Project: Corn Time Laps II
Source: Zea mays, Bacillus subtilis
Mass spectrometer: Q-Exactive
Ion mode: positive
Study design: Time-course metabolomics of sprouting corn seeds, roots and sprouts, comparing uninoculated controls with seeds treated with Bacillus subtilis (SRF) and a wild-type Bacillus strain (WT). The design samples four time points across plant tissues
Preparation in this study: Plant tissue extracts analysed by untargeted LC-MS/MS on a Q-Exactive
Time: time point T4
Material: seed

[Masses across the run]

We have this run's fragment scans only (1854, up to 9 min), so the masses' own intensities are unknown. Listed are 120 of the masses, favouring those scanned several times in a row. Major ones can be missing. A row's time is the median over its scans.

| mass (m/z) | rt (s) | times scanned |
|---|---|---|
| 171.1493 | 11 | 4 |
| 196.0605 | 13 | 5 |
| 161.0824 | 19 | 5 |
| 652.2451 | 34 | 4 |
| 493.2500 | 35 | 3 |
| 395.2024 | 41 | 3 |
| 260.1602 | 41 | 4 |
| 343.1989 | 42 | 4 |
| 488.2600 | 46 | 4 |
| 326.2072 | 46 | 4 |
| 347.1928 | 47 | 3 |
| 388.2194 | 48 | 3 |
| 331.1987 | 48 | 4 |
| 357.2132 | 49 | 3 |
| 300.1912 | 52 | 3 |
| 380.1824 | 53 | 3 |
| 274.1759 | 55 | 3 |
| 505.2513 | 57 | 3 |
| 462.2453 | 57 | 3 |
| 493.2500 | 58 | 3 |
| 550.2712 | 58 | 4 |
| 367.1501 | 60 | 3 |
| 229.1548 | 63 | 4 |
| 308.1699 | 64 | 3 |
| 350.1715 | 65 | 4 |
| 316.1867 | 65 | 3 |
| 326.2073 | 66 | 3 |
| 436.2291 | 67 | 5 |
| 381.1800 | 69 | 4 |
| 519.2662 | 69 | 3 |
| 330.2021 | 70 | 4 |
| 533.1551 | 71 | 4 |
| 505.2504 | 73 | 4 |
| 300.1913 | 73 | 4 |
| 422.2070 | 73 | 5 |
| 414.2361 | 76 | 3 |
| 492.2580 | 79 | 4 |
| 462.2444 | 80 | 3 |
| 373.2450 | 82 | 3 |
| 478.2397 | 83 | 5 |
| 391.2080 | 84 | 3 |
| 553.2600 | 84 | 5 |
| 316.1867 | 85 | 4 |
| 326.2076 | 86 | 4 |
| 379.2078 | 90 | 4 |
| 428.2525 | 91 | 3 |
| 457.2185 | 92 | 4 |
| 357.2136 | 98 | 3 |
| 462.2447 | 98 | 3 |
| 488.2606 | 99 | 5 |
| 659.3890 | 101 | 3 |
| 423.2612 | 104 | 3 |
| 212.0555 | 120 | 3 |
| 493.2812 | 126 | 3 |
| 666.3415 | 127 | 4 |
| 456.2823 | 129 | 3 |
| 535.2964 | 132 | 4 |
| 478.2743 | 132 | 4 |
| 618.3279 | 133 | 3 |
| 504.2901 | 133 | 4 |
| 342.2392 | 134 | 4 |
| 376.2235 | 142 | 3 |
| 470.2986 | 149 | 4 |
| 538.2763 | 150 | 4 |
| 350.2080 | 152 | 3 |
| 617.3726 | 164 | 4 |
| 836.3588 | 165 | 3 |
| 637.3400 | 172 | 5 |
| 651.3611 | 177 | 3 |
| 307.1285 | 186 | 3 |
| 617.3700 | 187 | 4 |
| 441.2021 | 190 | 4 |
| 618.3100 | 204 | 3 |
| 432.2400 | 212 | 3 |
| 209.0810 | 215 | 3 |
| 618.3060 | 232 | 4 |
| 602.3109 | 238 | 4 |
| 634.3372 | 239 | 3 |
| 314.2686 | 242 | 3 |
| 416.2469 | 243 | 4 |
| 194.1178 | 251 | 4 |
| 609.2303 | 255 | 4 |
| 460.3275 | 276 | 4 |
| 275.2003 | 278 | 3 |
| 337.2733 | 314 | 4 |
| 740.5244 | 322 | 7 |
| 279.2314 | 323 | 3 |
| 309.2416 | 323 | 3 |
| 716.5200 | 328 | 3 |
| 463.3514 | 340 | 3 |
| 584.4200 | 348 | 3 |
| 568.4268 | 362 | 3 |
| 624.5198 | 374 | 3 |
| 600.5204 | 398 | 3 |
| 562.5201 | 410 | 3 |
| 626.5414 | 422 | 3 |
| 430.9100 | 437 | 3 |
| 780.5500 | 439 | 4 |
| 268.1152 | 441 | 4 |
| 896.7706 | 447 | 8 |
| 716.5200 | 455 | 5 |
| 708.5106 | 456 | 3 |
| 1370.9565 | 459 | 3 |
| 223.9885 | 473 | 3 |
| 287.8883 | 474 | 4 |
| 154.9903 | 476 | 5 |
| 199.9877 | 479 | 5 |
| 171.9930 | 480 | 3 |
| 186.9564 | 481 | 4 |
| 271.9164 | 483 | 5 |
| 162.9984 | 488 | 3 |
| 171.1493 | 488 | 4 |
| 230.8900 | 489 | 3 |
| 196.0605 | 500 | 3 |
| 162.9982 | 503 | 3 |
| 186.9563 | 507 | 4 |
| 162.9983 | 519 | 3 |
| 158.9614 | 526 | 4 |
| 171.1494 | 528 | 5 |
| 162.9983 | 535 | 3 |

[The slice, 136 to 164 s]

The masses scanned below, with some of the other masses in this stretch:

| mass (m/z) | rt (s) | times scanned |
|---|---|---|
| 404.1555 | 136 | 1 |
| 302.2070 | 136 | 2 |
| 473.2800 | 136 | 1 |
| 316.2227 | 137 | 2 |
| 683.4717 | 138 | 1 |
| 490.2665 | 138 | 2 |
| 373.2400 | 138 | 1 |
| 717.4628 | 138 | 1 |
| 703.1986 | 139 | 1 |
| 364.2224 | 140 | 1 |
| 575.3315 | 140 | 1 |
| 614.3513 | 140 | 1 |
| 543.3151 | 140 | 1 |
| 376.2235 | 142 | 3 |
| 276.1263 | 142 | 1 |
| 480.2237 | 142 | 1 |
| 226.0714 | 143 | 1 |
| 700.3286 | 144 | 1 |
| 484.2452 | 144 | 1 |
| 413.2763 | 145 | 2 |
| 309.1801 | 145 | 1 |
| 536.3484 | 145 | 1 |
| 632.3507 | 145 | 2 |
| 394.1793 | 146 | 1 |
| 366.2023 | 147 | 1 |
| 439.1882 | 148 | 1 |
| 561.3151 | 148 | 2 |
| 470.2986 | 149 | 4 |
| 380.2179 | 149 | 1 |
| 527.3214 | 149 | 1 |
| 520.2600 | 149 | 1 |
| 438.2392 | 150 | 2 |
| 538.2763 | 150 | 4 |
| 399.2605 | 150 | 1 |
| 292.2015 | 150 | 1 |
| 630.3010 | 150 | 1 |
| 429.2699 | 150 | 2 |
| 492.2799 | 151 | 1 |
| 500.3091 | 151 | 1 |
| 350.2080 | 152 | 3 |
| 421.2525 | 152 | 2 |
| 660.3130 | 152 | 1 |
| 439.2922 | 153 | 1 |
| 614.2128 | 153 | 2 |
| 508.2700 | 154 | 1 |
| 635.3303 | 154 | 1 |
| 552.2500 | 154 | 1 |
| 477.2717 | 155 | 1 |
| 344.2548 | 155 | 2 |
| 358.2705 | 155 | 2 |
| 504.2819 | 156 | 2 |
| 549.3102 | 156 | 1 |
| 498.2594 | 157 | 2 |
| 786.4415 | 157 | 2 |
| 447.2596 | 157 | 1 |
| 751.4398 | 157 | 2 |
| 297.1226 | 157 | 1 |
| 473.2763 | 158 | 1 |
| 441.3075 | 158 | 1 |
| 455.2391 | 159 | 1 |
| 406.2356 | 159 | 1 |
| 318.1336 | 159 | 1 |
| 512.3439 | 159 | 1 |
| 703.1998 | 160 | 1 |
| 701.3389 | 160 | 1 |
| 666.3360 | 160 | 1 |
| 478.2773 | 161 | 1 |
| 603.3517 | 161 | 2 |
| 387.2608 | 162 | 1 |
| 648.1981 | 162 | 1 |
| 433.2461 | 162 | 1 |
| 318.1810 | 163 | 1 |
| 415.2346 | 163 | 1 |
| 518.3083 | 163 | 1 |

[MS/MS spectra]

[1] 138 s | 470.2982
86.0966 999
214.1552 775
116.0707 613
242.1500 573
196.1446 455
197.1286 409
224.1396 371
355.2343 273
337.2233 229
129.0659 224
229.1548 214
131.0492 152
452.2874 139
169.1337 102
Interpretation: Likely formula C22H39N5O6 ([M+H]+, ion C22H40N5O6+). Confidence 0.99.
Ranked candidates for C22H39N5O6 [M+H]+:
  0.10 Gln-Leu-Leu-Pro, CC(C)CC(NC(=O)C(N)CCC(N)=O)C(=O)NC(CC(C)C)C(=O)N1CCCC1C(=O)O
  0.90 not listed
Peak assignments:
  452.2874 C22H38N5O5+ (loss of H2O)
  355.2343 C17H31N4O4+
  337.2233 C17H29N4O3+
  242.1500 C11H20N3O3+
  229.1548 C11H21N2O3+
  224.1396 C11H18N3O2+
  214.1552 C10H20N3O2+
  197.1286 C10H17N2O2+
  196.1446 C10H18N3O+
  169.1337 C9H17N2O+
  131.0492 C9H7O+
  129.0659 C5H9N2O2+
  116.0707 C5H10NO2+
  86.0966 C5H12N+

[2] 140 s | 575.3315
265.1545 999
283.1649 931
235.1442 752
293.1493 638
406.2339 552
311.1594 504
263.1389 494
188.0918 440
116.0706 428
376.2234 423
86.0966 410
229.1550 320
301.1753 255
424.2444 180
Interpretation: Formula candidates: C31H47N2O8+ 0.15. Low-mass fragments fit 116.0706 C5H10NO2+, 86.0966 C5H12N+. Often a marker: 86.0966 (leucine or isoleucine immonium); isomers are possible.

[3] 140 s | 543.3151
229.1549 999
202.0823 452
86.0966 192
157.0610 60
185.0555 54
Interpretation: Likely formula C24H42N6O8 ([M+H]+, ion C24H43N6O8+). Confidence 0.78.
Peak assignments:
  229.1549 C11H21N2O3+
  202.0823 C7H12N3O4+
  185.0555 C7H9N2O4+
  157.0610 C6H9N2O3+
  86.0966 C5H12N+

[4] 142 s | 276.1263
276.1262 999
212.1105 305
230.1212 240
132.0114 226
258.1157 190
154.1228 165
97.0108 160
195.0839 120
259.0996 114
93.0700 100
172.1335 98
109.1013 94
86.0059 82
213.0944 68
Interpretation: [M+H]+ of C12H21NO4S; best candidate, uncertain: 2-(7-carboxyheptyl)-1,3-thiazolidine-4-carboxylic acid, O=C(O)CCCCCCCC1NC(C(=O)O)CS1. Confidence 0.68. Class: Carboxylic acids and derivatives.
Ranked candidates for C12H21NO4S [M+H]+:
  0.68 2-(7-carboxyheptyl)-1,3-thiazolidine-4-carboxylic acid, O=C(O)CCCCCCCC1NC(C(=O)O)CS1
  0.32 not listed
Peak assignments:
  276.1262 C12H22NO4S+ precursor
  259.0996 C12H19O4S+ (loss of NH3)
  258.1157 C12H20NO3S+ (loss of H2O)
  230.1212 C11H20NO2S+ (loss of CH2O2)
  213.0944 C11H17O2S+ (loss of CH5NO2)
  212.1105 C11H18NOS+ (loss of CH2O2 + H2O)
  195.0839 C11H15OS+
  172.1335 C9H18NO2+
  154.1228 C9H16NO+
  132.0114 C4H6NO2S+
  109.1013 C8H13+
  97.0108 C5H5S+
  93.0700 C7H9+
  86.0059 C3H4NS+

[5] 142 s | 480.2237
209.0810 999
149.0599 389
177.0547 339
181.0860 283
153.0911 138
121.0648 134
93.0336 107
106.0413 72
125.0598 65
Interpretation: Likely formula C24H30O9 ([M+NH4]+, ion C24H34NO9+). Confidence 0.97.
Peak assignments:
  209.0810 C11H13O4+
  181.0860 C10H13O3+
  177.0547 C10H9O3+
  153.0911 C9H13O2+
  149.0599 C9H9O2+
  125.0598 C7H9O2+
  121.0648 C8H9O+
  93.0336 C6H5O+

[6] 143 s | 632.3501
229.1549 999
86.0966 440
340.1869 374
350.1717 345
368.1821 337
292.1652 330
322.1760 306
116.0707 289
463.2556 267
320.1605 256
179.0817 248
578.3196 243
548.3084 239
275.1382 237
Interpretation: Precursor loses 3 H2O to 578.3196. Low-mass fragments fit 116.0707 C5H10NO2+, 86.0966 C5H12N+. Often a marker: 86.0966 (leucine or isoleucine immonium); isomers are possible.

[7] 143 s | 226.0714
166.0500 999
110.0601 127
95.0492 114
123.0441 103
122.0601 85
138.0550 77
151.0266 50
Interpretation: [M+H]+ of C10H11NO5; best candidate, uncertain: HDMBOA, COc1ccc2c(c1)OC(O)C(=O)N2OC. Confidence 0.66.
Ranked candidates for C10H11NO5 [M+H]+:
  0.66 HDMBOA, COc1ccc2c(c1)OC(O)C(=O)N2OC
  0.04 4-hydroxy-2,7-dimethoxy-1,4-benzoxazin-3-one, COc1ccc2c(c1)OC(OC)C(=O)N2O
  0.03 COC(=O)C(=O)Nc1cc(OC)ccc1O (in silico)
  0.27 not listed
Peak assignments:
  166.0500 C8H8NO3+ (loss of C2H4O2)
  138.0550 C7H8NO2+ (loss of C3H4O3)
  123.0441 C7H7O2+
  122.0601 C7H8NO+
  110.0601 C6H8NO+
  95.0492 C6H7O+

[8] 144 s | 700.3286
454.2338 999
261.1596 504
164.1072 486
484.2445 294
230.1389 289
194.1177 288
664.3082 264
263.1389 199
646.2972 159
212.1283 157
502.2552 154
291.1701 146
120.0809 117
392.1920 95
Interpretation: Precursor loses 2 H2O to 664.3082, 3 H2O to 646.2972. Low-mass fragments fit 164.1072 C10H14NO+, 120.0809 C8H10N+.

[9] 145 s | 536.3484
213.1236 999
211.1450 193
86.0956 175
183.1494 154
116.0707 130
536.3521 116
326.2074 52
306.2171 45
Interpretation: Formula candidates: C32H46N3O4+ 0.17. Low-mass fragments fit 116.0707 C5H10NO2+, 86.0956 C5H12N+. Often a marker: 86.0956 (leucine or isoleucine immonium); isomers are possible.

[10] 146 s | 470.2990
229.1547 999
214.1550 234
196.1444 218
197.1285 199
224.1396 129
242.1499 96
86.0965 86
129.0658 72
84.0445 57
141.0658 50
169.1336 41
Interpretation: Likely formula C22H39N5O6 ([M+H]+, ion C22H40N5O6+). Confidence 1.00.
Peak assignments:
  242.1499 C11H20N3O3+
  229.1547 C11H21N2O3+
  224.1396 C11H18N3O2+
  214.1550 C10H20N3O2+
  197.1285 C10H17N2O2+
  196.1444 C10H18N3O+
  169.1336 C9H17N2O+
  141.0658 C6H9N2O2+
  129.0658 C5H9N2O2+
  86.0965 C5H12N+
  84.0445 C4H6NO+

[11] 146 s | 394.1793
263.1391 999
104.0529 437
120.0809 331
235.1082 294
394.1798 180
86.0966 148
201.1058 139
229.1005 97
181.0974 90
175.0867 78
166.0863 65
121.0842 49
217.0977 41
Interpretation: [M+H]+ of C19H27N3O4S; probably Met-Pro-Phe, CSCCC(N)C(=O)N1CCCC1C(=O)NC(Cc1ccccc1)C(=O)O or a near isomer. Confidence 0.74. Class: Carboxylic acids and derivatives.
Peak assignments:
  394.1798 C19H28N3O4S+ precursor
  263.1391 C14H19N2O3+
  235.1082 C12H15N2O3+
  217.0977 C12H13N2O2+
  201.1058 C9H17N2OS+
  181.0974 C9H13N2O2+
  175.0867 C10H11N2O+
  166.0863 C9H12NO2+
  120.0809 C8H10N+
  104.0529 C4H10NS+
  86.0966 C5H12N+

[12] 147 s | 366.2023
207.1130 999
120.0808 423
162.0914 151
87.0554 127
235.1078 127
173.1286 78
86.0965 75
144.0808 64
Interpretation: Likely formula C18H27N3O5 ([M+H]+, ion C18H28N3O5+). Confidence 1.00.
Ranked candidates for C18H27N3O5 [M+H]+:
  0.20 Ser-Phe-Leu, CC(C)CC(NC(=O)C(Cc1ccccc1)NC(=O)C(N)CO)C(=O)O
  0.14 Ser-Phe-Ile, CCC(C)C(NC(=O)C(Cc1ccccc1)NC(=O)C(N)CO)C(=O)O
  0.66 not listed
Peak assignments:
  235.1078 C12H15N2O3+
  207.1130 C11H15N2O2+
  173.1286 C8H17N2O2+
  162.0914 C10H12NO+
  144.0808 C10H10N+
  120.0808 C8H10N+
  87.0554 C3H7N2O+
  86.0965 C5H12N+

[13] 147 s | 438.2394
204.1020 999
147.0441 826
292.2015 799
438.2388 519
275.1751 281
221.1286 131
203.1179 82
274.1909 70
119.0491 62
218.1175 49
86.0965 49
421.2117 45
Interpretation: C25H31N3O4, [M+H]+: Dicoumaroyl Spermidine or an isomer (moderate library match). O=C(C=Cc1ccc(O)cc1)NCCCCNCCCNC(=O)C=Cc1ccc(O)cc1. Compound class: Benzene and substituted derivatives.
Peak assignments:
  438.2388 C25H32N3O4+ precursor
  421.2117 C25H29N2O4+ (loss of NH3)
  292.2015 C16H26N3O2+
  275.1751 C16H23N2O2+
  274.1909 C16H24N3O+
  221.1286 C12H17N2O2+
  204.1020 C12H14NO2+
  203.1179 C12H15N2O+
  147.0441 C9H7O2+
  119.0491 C8H7O+

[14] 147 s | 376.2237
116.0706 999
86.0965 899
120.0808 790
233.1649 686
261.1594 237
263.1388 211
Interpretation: Tentatively Leu-Phe-Pro, CC(C)CC(N)C(=O)NC(Cc1ccccc1)C(=O)N1CCCC1C(=O)O or a related isomer (C20H29N3O4, [M+H]+). Confidence 0.52. Class: Carboxylic acids and derivatives.
Ranked candidates for C20H29N3O4 [M+H]+:
  0.25 Leu-Phe-Pro, CC(C)CC(N)C(=O)NC(Cc1ccccc1)C(=O)N1CCCC1C(=O)O
  0.09 Ile-Phe-Pro, CCC(C)C(N)C(=O)NC(Cc1ccccc1)C(=O)N1CCCC1C(=O)O
  0.04 Phe-Leu-Pro, CC(C)CC(NC(=O)C(N)Cc1ccccc1)C(=O)N1CCCC1C(=O)O
  0.04 Phe-Ile-Pro, CCC(C)C(NC(=O)C(N)Cc1ccccc1)C(=O)N1CCCC1C(=O)O
  0.58 not listed
Peak assignments:
  263.1388 C14H19N2O3+
  261.1594 C15H21N2O2+
  233.1649 C14H21N2O+
  120.0808 C8H10N+
  116.0706 C5H10NO2+
  86.0965 C5H12N+

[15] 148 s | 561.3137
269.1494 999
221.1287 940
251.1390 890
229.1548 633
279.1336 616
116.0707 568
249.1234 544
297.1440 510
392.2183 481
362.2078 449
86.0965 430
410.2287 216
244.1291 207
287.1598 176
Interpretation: Formula candidates: C25H45N4O10+ 0.11. Low-mass fragments fit 116.0707 C5H10NO2+, 86.0965 C5H12N+. Often a marker: 86.0965 (leucine or isoleucine immonium); isomers are possible.

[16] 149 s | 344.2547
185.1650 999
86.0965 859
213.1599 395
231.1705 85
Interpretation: Tentatively Val-Leu-Ile, CCC(C)C(NC(=O)C(CC(C)C)NC(=O)C(N)C(C)C)C(=O)O or a related isomer (C17H33N3O4, [M+H]+). Confidence 0.51. Class: Polypeptides.
Peak assignments:
  231.1705 C11H23N2O3+
  213.1599 C11H21N2O2+
  185.1650 C10H21N2O+
  86.0965 C5H12N+

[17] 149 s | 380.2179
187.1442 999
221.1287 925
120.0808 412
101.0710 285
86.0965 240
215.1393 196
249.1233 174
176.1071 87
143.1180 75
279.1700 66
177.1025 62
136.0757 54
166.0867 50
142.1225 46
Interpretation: Likely formula C19H29N3O5 ([M+H]+, ion C19H30N3O5+). Confidence 0.99. Class: Polypeptides.
Ranked candidates for C19H29N3O5 [M+H]+:
  0.16 Thr-Phe-Ile, CCC(C)C(NC(=O)C(Cc1ccccc1)NC(=O)C(N)C(C)O)C(=O)O
  0.05 Thr-Phe-Leu, CC(C)CC(NC(=O)C(Cc1ccccc1)NC(=O)C(N)C(C)O)C(=O)O
  0.79 not listed
Peak assignments:
  279.1700 C15H23N2O3+
  249.1233 C13H17N2O3+
  221.1287 C12H17N2O2+
  215.1393 C10H19N2O3+
  187.1442 C9H19N2O2+
  177.1025 C10H13N2O+
  176.1071 C11H14NO+
  166.0867 C9H12NO2+
  143.1180 C7H15N2O+
  142.1225 C8H16NO+
  136.0757 C8H10NO+
  120.0808 C8H10N+
  101.0710 C4H9N2O+
  86.0965 C5H12N+

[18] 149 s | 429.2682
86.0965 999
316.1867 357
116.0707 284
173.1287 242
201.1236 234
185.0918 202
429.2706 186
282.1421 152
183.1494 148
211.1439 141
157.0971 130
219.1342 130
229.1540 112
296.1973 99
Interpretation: Likely formula C20H36N4O6 ([M+H]+, ion C20H37N4O6+). Confidence 0.94.
Peak assignments:
  429.2706 C20H37N4O6+ precursor
  316.1867 C14H26N3O5+
  296.1973 C15H26N3O3+
  229.1540 C11H21N2O3+
  219.1342 C9H19N2O4+
  211.1439 C11H19N2O2+
  201.1236 C9H17N2O3+
  185.0918 C8H13N2O3+
  183.1494 C10H19N2O+
  173.1287 C8H17N2O2+
  157.0971 C7H13N2O2+
  116.0707 C5H10NO2+
  86.0965 C5H12N+

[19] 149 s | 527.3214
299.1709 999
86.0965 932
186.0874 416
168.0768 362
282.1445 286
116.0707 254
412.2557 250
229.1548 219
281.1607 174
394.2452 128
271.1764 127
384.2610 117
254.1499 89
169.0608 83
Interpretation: Likely formula C24H42N6O7 ([M+H]+, ion C24H43N6O7+). Confidence 0.87.
Peak assignments:
  412.2557 C19H34N5O5+
  394.2452 C19H32N5O4+
  384.2610 C18H34N5O4+
  299.1709 C13H23N4O4+
  282.1445 C13H20N3O4+
  271.1764 C12H23N4O3+
  254.1499 C12H20N3O3+
  229.1548 C11H21N2O3+
  186.0874 C7H12N3O3+
  169.0608 C7H9N2O3+
  168.0768 C7H10N3O2+
  116.0707 C5H10NO2+
  86.0965 C5H12N+

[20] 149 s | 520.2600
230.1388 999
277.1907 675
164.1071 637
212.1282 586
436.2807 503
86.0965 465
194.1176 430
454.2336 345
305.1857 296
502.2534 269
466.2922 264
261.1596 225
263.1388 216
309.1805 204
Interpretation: Low-mass fragments fit 164.1071 C10H14NO+, 86.0965 C5H12N+. Often a marker: 86.0965 (leucine or isoleucine immonium); isomers are possible.

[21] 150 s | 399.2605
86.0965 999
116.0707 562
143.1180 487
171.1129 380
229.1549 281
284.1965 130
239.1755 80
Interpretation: Tentatively Ile-Gly-Leu-Pro, CCC(C)C(N)C(=O)NCC(=O)NC(CC(C)C)C(=O)N1CCCC1C(=O)O or a related isomer (C19H34N4O5, [M+H]+). Confidence 0.52.
Peak assignments:
  284.1965 C14H26N3O3+
  239.1755 C13H23N2O2+
  229.1549 C11H21N2O3+
  171.1129 C8H15N2O2+
  143.1180 C7H15N2O+
  116.0707 C5H10NO2+
  86.0965 C5H12N+

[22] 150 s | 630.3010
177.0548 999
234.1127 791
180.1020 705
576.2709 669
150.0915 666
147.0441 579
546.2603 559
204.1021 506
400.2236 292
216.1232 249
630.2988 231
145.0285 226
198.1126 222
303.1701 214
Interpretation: Likely formula C32H43N3O10 ([M+H]+, ion C32H44N3O10+). Confidence 0.86.
Peak assignments:
  630.2988 C32H44N3O10+ precursor
  576.2709 C32H38N3O7+ (loss of 3 H2O)
  546.2603 C31H36N3O6+
  400.2236 C22H30N3O4+
  303.1701 C17H23N2O3+
  234.1127 C13H16NO3+
  216.1232 C10H18NO4+
  204.1021 C12H14NO2+
  198.1126 C10H16NO3+
  180.1020 C10H14NO2+
  177.0548 C10H9O3+
  150.0915 C9H12NO+
  147.0441 C9H7O2+
  145.0285 C9H5O2+

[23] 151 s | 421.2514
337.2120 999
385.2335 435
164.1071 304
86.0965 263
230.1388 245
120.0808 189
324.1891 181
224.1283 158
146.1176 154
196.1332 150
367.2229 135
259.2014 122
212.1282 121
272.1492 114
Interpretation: Low-mass fragments fit 164.1071 C10H14NO+, 120.0808 C8H10N+, 86.0965 C5H12N+. Often a marker: 120.0808 (phenylalanine immonium), 86.0965 (leucine or isoleucine immonium); isomers are possible.

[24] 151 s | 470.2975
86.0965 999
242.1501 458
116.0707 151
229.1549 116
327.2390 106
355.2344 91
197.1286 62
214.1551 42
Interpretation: Likely formula C22H39N5O6 ([M+H]+, ion C22H40N5O6+). Confidence 0.78.
Peak assignments:
  355.2344 C17H31N4O4+
  327.2390 C16H31N4O3+
  242.1501 C11H20N3O3+
  229.1549 C11H21N2O3+
  214.1551 C10H20N3O2+
  197.1286 C10H17N2O2+
  116.0707 C5H10NO2+
  86.0965 C5H12N+

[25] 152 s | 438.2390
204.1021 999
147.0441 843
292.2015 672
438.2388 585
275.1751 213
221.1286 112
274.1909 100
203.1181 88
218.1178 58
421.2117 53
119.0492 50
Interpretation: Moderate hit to Dicoumaroyl Spermidine, O=C(C=Cc1ccc(O)cc1)NCCCCNCCCNC(=O)C=Cc1ccc(O)cc1; C25H31N3O4 as [M+H]+. The formula is firmer than the structure. (Benzenoids > Benzene and substituted derivatives).
Peak assignments:
  438.2388 C25H32N3O4+ precursor
  421.2117 C25H29N2O4+ (loss of NH3)
  292.2015 C16H26N3O2+
  275.1751 C16H23N2O2+
  274.1909 C16H24N3O+
  221.1286 C12H17N2O2+
  204.1021 C12H14NO2+
  203.1181 C12H15N2O+
  147.0441 C9H7O2+
  119.0492 C8H7O+

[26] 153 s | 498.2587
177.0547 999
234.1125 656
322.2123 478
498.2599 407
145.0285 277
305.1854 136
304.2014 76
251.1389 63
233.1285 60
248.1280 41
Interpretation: Level 2: Di-feruloyl-spermidine | C27H35N3O6 | [M+H]+ | COc1cc(C=CC(=O)NCCCCNCCCNC(=O)C=Cc2ccc(O)c(OC)c2)ccc1O No standard was run, so an isomer is possible.
Peak assignments:
  498.2599 C27H36N3O6+ precursor
  322.2123 C17H28N3O3+
  305.1854 C17H25N2O3+
  234.1125 C13H16NO3+ (*CCCNC(=O)C=Cc1ccc(O)c(OC)c1)
  177.0547 C10H9O3+ feruloyl acylium
  145.0285 C9H5O2+

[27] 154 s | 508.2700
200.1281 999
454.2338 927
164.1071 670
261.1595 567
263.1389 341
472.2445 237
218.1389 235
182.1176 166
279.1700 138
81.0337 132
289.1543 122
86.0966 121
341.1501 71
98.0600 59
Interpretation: Low-mass fragments fit 164.1071 C10H14NO+, 86.0966 C5H12N+, 81.0337 C5H5O+.

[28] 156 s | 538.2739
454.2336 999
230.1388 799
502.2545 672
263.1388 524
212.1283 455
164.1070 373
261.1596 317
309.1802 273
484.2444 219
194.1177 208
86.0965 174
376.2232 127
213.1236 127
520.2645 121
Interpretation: Likely formula C26H39N3O9 ([M+H]+, ion C26H40N3O9+). Confidence 0.87.
Ranked candidates for C26H39N3O9 [M+H]+:
  0.11 CC(C)CC(NCC(=O)C(O)C(O)C(O)CO)C(=O)N1CCCC1C(=O)NC(Cc1ccccc1)C(=O)O (in silico)
  0.05 CCC(C)C(NCC(=O)C(O)C(O)C(O)CO)C(=O)N1CCCC1C(=O)NC(Cc1ccccc1)C(=O)O (in silico)
  0.84 not listed
Peak assignments:
  520.2645 C26H38N3O8+ (loss of H2O)
  502.2545 C26H36N3O7+ (loss of 2 H2O)
  484.2444 C26H34N3O6+ (loss of 3 H2O)
  454.2336 C25H32N3O5+
  376.2232 C20H30N3O4+
  309.1802 C16H25N2O4+
  263.1388 C14H19N2O3+
  261.1596 C15H21N2O2+
  230.1388 C11H20NO4+
  213.1236 C10H17N2O3+
  212.1283 C11H18NO3+
  194.1177 C11H16NO2+
  164.1070 C10H14NO+
  86.0965 C5H12N+

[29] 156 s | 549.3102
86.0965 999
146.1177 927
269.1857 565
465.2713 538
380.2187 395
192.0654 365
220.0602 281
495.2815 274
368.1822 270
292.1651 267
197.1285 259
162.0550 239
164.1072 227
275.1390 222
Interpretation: Formula candidates: C28H45N4O5S+ 0.23. Low-mass fragments fit 164.1072 C10H14NO+, 146.1177 C7H16NO2+, 86.0965 C5H12N+. Often a marker: 86.0965 (leucine or isoleucine immonium); isomers are possible.

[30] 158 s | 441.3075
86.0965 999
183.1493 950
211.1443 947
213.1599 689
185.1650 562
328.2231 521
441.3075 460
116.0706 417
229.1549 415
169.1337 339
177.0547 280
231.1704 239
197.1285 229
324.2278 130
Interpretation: Likely formula C22H40N4O5 ([M+H]+, ion C22H41N4O5+). A better scan would help confirm this. Confidence 0.91.
Peak assignments:
  441.3075 C22H41N4O5+ precursor
  328.2231 C16H30N3O4+
  324.2278 C17H30N3O3+
  231.1704 C11H23N2O3+
  229.1549 C11H21N2O3+
  213.1599 C11H21N2O2+
  211.1443 C11H19N2O2+
  197.1285 C10H17N2O2+
  185.1650 C10H21N2O+
  183.1493 C10H19N2O+
  177.0547 C10H9O3+
  169.1337 C9H17N2O+
  116.0706 C5H10NO2+
  86.0965 C5H12N+

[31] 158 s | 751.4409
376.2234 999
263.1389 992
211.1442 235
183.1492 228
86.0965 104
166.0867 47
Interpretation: The ion is C40H59N6O8+. Confidence 0.96.
Peak assignments:
  376.2234 C20H30N3O4+
  263.1389 C14H19N2O3+
  211.1442 C11H19N2O2+
  183.1492 C10H19N2O+
  166.0867 C9H12NO2+
  86.0965 C5H12N+

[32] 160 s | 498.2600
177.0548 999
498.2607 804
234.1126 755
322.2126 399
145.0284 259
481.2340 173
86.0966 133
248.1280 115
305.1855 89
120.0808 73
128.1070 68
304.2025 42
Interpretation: The ion is C27H36N3O6+. Confidence 1.00.
Peak assignments:
  498.2607 C27H36N3O6+ precursor
  481.2340 C27H33N2O6+ (loss of NH3)
  322.2126 C17H28N3O3+
  305.1855 C17H25N2O3+
  304.2025 C17H26N3O2+
  248.1280 C14H18NO3+
  234.1126 C13H16NO3+
  177.0548 C10H9O3+
  145.0284 C9H5O2+
  128.1070 C7H14NO+
  120.0808 C8H10N+
  86.0966 C5H12N+

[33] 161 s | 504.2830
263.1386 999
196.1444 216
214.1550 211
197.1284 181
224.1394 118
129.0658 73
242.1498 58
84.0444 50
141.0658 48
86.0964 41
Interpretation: Likely formula C25H37N5O6 ([M+H]+, ion C25H38N5O6+). Confidence 0.97.
Ranked candidates for C25H37N5O6 [M+H]+:
  0.10 CC(C)CC(NC(=O)C(N)CCC(N)=O)C(=O)N1CCCC1C(=O)NC(Cc1ccccc1)C(=O)O (in silico)
  0.03 CCC(C)C(NC(=O)C(N)CCC(N)=O)C(=O)N1CCCC1C(=O)NC(Cc1ccccc1)C(=O)O (in silico)
  0.87 not listed
Peak assignments:
  263.1386 C14H19N2O3+
  242.1498 C11H20N3O3+
  224.1394 C11H18N3O2+
  214.1550 C10H20N3O2+
  197.1284 C10H17N2O2+
  196.1444 C10H18N3O+
  141.0658 C6H9N2O2+
  129.0658 C5H9N2O2+
  86.0964 C5H12N+
  84.0444 C4H6NO+

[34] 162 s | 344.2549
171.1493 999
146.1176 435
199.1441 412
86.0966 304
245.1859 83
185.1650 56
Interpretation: Likely formula C17H33N3O4 ([M+H]+, ion C17H34N3O4+). Confidence 0.99.
Peak assignments:
  245.1859 C12H25N2O3+ (loss of C5H9NO)
  199.1441 C10H19N2O2+
  185.1650 C10H21N2O+
  171.1493 C9H19N2O+
  146.1176 C7H16NO2+
  86.0966 C5H12N+

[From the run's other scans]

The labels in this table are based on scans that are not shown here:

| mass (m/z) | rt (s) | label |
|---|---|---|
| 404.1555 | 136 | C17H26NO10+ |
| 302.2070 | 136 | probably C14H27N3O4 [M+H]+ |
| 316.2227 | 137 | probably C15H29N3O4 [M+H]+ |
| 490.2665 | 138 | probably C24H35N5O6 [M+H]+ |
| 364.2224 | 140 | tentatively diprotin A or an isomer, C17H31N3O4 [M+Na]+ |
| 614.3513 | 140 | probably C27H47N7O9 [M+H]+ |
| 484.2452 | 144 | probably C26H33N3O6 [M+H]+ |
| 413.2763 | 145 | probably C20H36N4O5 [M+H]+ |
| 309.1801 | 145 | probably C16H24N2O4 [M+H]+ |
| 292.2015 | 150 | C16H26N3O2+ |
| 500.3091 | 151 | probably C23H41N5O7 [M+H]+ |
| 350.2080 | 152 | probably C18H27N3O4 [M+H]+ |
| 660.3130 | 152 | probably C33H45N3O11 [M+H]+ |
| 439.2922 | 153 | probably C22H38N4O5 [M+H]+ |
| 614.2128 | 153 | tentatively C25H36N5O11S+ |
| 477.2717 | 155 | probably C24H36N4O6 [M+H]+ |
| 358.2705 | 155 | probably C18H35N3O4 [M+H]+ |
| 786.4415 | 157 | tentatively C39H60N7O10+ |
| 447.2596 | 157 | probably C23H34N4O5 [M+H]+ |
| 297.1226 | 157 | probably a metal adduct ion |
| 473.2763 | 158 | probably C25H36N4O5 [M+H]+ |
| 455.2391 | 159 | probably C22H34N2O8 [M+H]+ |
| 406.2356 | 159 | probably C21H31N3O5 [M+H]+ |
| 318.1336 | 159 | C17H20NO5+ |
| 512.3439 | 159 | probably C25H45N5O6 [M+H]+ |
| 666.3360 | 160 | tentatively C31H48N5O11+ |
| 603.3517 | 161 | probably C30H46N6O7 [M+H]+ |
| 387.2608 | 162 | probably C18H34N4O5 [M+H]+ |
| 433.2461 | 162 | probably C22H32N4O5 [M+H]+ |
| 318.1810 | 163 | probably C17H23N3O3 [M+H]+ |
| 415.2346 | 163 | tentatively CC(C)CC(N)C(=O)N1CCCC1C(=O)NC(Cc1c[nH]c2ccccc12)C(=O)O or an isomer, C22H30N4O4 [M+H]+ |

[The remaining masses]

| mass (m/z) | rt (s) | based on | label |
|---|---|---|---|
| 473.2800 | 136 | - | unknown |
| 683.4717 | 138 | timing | probably [2M+H]+ of the molecule that gives 364.2224 (tentatively diprotin A or an isomer) |
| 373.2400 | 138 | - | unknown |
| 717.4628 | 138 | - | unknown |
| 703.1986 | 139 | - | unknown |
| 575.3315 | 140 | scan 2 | unknown |
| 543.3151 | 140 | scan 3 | probably C24H42N6O8 [M+H]+ |
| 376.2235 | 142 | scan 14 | tentatively Leu-Phe-Pro or an isomer, C20H29N3O4 [M+H]+ |
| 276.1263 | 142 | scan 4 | tentatively 2-(7-carboxyheptyl)-1,3-thiazolidine-4-carboxylic acid, C12H21NO4S [M+H]+ |
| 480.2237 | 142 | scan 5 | probably C24H30O9 [M+NH4]+ |
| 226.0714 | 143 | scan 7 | tentatively HDMBOA, C10H11NO5 [M+H]+ |
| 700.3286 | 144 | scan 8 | unknown |
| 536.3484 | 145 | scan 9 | unknown |
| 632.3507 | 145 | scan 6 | unknown |
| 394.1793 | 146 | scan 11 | likely Met-Pro-Phe or an isomer, C19H27N3O4S [M+H]+ |
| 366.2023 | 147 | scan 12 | probably C18H27N3O5 [M+H]+ |
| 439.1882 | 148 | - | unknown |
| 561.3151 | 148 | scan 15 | unknown |
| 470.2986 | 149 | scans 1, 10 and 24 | probably C22H39N5O6 [M+H]+ |
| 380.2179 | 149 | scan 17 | probably C19H29N3O5 [M+H]+ |
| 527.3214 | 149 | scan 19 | probably C24H42N6O7 [M+H]+ |
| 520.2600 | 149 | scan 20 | unknown |
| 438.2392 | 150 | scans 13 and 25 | tentatively Dicoumaroyl Spermidine or an isomer, C25H31N3O4 [M+H]+ |
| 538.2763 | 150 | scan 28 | probably C26H39N3O9 [M+H]+ |
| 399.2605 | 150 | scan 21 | tentatively Ile-Gly-Leu-Pro or an isomer, C19H34N4O5 [M+H]+ |
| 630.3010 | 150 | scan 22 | probably C32H43N3O10 [M+H]+ |
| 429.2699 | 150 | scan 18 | probably C20H36N4O6 [M+H]+ |
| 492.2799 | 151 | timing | probably [M+Na]+ of the molecule that gives 470.2986 (C22H39N5O6) |
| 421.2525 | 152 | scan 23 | unknown |
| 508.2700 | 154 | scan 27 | unknown |
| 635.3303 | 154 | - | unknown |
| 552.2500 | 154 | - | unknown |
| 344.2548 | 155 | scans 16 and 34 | tentatively Val-Leu-Ile or an isomer, C17H33N3O4 [M+H]+ |
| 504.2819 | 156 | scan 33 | probably C25H37N5O6 [M+H]+ |
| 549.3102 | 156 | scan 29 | unknown |
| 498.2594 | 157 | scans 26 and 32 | putatively Di-feruloyl-spermidine, C27H35N3O6 [M+H]+ |
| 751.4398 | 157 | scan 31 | C40H59N6O8+ |
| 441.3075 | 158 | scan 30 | probably C22H40N4O5 [M+H]+ |
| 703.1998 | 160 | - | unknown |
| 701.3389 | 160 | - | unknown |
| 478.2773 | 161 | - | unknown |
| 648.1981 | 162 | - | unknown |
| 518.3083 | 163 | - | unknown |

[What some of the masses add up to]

- At 140 s, 2 masses probably come from one molecule, tentatively diprotin A or an isomer (C17H31N3O4): 364.2224 [M+Na]+ and 683.4717 [2M+H]+.
- At 149 s, 2 masses probably come from one molecule, C22H39N5O6: 470.2986 [M+H]+ and 492.2799 [M+Na]+.